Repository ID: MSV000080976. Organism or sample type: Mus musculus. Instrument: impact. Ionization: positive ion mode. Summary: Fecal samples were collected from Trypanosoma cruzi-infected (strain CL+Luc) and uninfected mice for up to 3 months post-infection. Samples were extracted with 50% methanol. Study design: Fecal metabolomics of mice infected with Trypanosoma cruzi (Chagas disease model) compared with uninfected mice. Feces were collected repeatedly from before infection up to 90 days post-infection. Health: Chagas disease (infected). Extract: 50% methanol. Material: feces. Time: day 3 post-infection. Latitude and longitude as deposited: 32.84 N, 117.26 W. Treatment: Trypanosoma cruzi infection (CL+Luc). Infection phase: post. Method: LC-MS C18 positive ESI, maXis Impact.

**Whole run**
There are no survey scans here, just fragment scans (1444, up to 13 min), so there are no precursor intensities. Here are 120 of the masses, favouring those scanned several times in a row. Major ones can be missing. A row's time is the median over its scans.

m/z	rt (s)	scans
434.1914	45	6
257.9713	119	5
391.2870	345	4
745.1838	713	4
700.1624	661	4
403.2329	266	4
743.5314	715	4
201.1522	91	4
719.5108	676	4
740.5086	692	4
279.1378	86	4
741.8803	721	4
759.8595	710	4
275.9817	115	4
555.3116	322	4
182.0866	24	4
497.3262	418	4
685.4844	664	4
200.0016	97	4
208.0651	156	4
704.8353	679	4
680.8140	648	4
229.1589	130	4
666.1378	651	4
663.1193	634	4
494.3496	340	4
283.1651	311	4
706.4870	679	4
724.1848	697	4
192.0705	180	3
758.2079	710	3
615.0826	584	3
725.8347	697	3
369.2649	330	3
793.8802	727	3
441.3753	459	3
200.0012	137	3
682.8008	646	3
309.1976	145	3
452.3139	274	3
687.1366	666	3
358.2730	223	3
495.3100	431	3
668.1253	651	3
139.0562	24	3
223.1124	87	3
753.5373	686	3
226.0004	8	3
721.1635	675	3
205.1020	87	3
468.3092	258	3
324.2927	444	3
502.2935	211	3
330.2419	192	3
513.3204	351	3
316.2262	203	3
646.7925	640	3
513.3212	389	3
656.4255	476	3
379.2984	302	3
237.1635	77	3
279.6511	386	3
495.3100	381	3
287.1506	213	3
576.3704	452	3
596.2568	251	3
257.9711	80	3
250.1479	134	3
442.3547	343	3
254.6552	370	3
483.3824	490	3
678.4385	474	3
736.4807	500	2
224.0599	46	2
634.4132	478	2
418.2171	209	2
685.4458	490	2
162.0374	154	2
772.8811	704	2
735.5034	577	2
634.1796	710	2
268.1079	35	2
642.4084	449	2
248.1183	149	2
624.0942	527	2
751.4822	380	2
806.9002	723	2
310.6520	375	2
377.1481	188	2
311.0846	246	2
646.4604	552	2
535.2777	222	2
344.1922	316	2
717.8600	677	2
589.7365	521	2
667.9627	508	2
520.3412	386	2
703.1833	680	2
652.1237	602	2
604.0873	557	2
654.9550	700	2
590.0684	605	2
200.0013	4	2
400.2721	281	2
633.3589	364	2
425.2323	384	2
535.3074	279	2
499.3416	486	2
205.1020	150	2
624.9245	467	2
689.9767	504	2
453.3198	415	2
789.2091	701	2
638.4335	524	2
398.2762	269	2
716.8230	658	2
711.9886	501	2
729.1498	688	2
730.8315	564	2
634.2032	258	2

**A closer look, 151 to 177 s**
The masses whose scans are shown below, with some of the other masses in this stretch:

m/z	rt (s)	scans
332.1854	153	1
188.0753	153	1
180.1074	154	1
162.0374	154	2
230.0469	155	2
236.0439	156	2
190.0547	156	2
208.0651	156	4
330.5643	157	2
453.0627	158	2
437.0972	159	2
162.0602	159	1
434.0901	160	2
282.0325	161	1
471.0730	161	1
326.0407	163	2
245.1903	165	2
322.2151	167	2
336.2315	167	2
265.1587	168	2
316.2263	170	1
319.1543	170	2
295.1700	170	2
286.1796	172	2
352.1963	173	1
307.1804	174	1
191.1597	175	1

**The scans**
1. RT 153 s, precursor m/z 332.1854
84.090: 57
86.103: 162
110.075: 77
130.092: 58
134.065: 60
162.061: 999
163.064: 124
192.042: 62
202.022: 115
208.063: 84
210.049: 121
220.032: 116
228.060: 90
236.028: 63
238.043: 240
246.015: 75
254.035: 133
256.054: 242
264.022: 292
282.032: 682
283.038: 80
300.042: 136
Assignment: Best ion formula, uncertain: C19H26NO4+. A better scan would help confirm this. Some main peaks are unassigned, so the spectrum may be mixed.

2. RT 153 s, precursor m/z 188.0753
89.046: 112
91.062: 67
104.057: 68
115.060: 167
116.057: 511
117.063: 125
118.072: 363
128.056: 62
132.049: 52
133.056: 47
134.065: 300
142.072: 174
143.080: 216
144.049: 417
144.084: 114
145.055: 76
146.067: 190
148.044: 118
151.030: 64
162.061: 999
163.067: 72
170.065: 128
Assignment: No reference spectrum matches. Formula: undetermined. Mass differences fit H2O to 170.065, CO2 to 144.084.

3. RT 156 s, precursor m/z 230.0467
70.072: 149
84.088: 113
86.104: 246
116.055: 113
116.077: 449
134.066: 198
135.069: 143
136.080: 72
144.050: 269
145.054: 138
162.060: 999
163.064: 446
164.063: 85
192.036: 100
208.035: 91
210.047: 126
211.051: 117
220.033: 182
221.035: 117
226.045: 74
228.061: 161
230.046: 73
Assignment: Best ion formula, uncertain: C7H13NNaO4S+. Another ion of the same compound would help confirm this. Some main peaks are unassigned, so the spectrum may be mixed.

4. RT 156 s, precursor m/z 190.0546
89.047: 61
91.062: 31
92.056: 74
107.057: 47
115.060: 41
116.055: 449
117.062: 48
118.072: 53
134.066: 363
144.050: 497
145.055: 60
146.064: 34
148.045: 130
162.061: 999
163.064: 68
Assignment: Likely metal adduct ion. Confidence 0.68.

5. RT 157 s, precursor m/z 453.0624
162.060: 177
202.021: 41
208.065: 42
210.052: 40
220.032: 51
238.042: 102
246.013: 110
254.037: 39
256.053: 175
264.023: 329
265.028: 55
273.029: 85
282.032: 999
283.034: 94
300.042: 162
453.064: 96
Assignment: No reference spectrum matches. Formula candidates: C18H17N2O10S+, score 0.24.

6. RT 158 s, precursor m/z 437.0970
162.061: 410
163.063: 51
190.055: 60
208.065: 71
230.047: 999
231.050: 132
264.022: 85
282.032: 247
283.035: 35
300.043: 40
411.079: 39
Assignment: Best ion formula, uncertain: C20H18N2NaO8+. Confidence 0.87.
Peaks:
- 230.047: C12H8NO4+

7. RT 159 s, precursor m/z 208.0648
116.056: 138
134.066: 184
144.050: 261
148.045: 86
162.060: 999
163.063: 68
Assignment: C7H14NO4S+; most likely C7H13NO4S as [M+H]+. No structure assigned. Confidence 0.83. Class: Carboxylic acids and derivatives.
Peaks:
- 144.050: C6H10NOS+ loss of CH2O2 + H2O
- 148.045: C5H10NO2S+ loss of C2H4O2
- 162.060: C6H12NO2S+ loss of CH2O2

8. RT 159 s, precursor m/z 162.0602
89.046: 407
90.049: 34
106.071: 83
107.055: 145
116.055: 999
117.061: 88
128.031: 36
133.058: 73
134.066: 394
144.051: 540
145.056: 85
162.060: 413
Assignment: Best ion formula, uncertain: C6H12NO2S+. A better scan would help confirm this.

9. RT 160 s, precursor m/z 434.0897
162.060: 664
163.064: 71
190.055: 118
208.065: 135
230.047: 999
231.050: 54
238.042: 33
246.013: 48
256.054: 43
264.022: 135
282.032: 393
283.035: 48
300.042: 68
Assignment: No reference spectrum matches. Formula candidates: C15H20N3O10S+, score 0.19.

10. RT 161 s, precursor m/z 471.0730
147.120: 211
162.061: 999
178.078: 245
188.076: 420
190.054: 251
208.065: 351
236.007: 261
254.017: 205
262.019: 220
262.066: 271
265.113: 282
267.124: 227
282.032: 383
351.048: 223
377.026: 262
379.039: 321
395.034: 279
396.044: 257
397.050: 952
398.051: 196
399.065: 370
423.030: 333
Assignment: Likely metal adduct ion. Confidence 0.60.

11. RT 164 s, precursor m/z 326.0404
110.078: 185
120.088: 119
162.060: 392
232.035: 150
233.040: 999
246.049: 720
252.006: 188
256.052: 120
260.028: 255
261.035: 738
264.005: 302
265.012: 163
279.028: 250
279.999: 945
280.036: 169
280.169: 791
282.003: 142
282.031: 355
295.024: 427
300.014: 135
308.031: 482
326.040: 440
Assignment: Likely Urothion, CSc1c(C(O)CO)sc2nc3nc(N)[nH]c(=O)c3nc12 (C11H11N5O3S2, [M+H]+).

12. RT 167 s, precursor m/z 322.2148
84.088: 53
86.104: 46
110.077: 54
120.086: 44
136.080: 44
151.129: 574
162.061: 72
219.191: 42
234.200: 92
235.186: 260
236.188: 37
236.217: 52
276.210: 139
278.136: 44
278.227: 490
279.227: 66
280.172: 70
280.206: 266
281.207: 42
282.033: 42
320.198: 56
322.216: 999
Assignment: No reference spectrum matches. Formula: undetermined. Mass differences fit C2H2O to 280.206, CO2 to 278.227, CH2O2 to 276.210.

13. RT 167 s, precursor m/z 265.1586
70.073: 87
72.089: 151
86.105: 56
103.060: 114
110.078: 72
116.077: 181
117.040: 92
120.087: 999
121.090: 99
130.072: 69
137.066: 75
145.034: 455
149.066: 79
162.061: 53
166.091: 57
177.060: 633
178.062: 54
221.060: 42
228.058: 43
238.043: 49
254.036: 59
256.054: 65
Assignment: C14H21N2O3+; most likely C14H20N2O3 as [M+H]+. No structure assigned. Some main peaks are unassigned, so the spectrum may be mixed.

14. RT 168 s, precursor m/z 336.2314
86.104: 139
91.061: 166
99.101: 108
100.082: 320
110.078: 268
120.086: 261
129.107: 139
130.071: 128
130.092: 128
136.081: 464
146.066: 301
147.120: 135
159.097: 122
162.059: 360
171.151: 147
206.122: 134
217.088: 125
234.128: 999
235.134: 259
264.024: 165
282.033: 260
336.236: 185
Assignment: Best ion formula, uncertain: C18H30N3O3+. A better scan would help confirm this. Some main peaks are unassigned, so the spectrum may be mixed.

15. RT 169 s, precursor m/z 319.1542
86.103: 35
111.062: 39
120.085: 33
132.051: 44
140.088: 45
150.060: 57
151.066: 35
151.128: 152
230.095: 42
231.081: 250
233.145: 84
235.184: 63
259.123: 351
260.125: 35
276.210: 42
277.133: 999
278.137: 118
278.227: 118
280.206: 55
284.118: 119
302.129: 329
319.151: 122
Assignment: Best ion formula, uncertain: C14H19N6O3+. A better scan would help confirm this. Confidence 0.72.
Peaks:
- 230.095: C12H12N3O2+ loss of C2H7N3O
- 277.133: C13H17N4O3+ loss of CH2N2
- 284.118: C14H14N5O2+ loss of H2O + NH3
- 302.129: C14H16N5O3+ loss of NH3
- 319.151: C14H19N6O3+ precursor

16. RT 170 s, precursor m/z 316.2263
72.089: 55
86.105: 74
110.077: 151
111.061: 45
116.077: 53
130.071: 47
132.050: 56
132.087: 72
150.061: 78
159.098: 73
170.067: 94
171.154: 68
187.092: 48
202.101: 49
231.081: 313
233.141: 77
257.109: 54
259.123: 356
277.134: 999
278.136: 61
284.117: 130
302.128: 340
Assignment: Best ion formula, uncertain: C15H30N3O4+. A better scan would help confirm this. Some main peaks are unassigned, so the spectrum may be mixed.

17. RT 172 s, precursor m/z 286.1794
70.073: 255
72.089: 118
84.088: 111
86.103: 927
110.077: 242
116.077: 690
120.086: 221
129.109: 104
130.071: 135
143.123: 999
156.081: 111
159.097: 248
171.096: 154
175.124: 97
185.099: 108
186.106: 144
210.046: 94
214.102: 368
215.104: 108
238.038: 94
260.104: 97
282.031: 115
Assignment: C13H24N3O4+; most likely C13H23N3O4 as [M+H]+. No structure assigned. Some main peaks are unassigned, so the spectrum may be mixed.

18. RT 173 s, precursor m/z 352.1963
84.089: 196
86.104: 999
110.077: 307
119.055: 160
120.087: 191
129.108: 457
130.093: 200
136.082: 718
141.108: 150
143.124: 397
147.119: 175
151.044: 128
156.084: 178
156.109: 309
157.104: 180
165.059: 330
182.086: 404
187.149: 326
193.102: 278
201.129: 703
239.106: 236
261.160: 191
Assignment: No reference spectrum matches. Formula: undetermined. By mass alone: 147.119 C11H15+.

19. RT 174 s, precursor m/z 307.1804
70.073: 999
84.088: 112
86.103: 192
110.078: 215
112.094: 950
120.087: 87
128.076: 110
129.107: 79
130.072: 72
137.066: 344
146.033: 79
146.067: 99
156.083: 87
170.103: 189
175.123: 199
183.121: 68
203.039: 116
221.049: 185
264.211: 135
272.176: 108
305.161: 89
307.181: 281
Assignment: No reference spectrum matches. Formula: undetermined. By mass alone: 156.083 C11H10N+.

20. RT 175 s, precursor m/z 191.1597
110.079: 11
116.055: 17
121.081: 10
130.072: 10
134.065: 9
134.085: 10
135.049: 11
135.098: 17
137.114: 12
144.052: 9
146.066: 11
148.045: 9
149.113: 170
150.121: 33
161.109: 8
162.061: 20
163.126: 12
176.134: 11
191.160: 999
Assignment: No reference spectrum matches. Formula: undetermined. Mass differences fit C3H6 to 149.113, C4H8 to 135.098.

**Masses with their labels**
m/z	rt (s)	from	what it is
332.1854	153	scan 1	tentatively C19H26NO4+ (the spectrum may be mixed)
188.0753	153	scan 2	unknown
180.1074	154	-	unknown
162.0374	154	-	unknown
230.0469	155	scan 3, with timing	probably [M+Na]+ of the molecule that gives 208.0651 (C7H13NO4S)
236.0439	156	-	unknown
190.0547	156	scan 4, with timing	probably [M+H-H2O]+ of the molecule that gives 208.0651 (C7H13NO4S)
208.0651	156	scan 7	probably C7H13NO4S [M+H]+
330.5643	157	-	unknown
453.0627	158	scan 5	unknown
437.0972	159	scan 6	tentatively C20H18N2NaO8+
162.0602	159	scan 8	tentatively C6H12NO2S+
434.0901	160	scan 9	unknown
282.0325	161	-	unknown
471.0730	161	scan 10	probably a metal adduct ion
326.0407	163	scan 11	likely Urothion, C11H11N5O3S2 [M+H]+
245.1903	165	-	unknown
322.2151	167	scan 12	unknown
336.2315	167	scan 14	tentatively C18H30N3O3+ (the spectrum may be mixed)
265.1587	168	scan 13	probably C14H20N2O3 [M+H]+ (the spectrum may be mixed)
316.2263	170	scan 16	tentatively C15H30N3O4+ (the spectrum may be mixed)
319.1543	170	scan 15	tentatively C14H19N6O3+
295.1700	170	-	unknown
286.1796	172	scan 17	probably C13H23N3O4 [M+H]+ (the spectrum may be mixed)
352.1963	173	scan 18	unknown
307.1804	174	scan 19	unknown
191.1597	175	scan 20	unknown

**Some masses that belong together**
- At 156 s, 3 masses probably come from one molecule, C7H13NO4S: 208.0651 [M+H]+, 230.0469 [M+Na]+ and 190.0547 [M+H-H2O]+.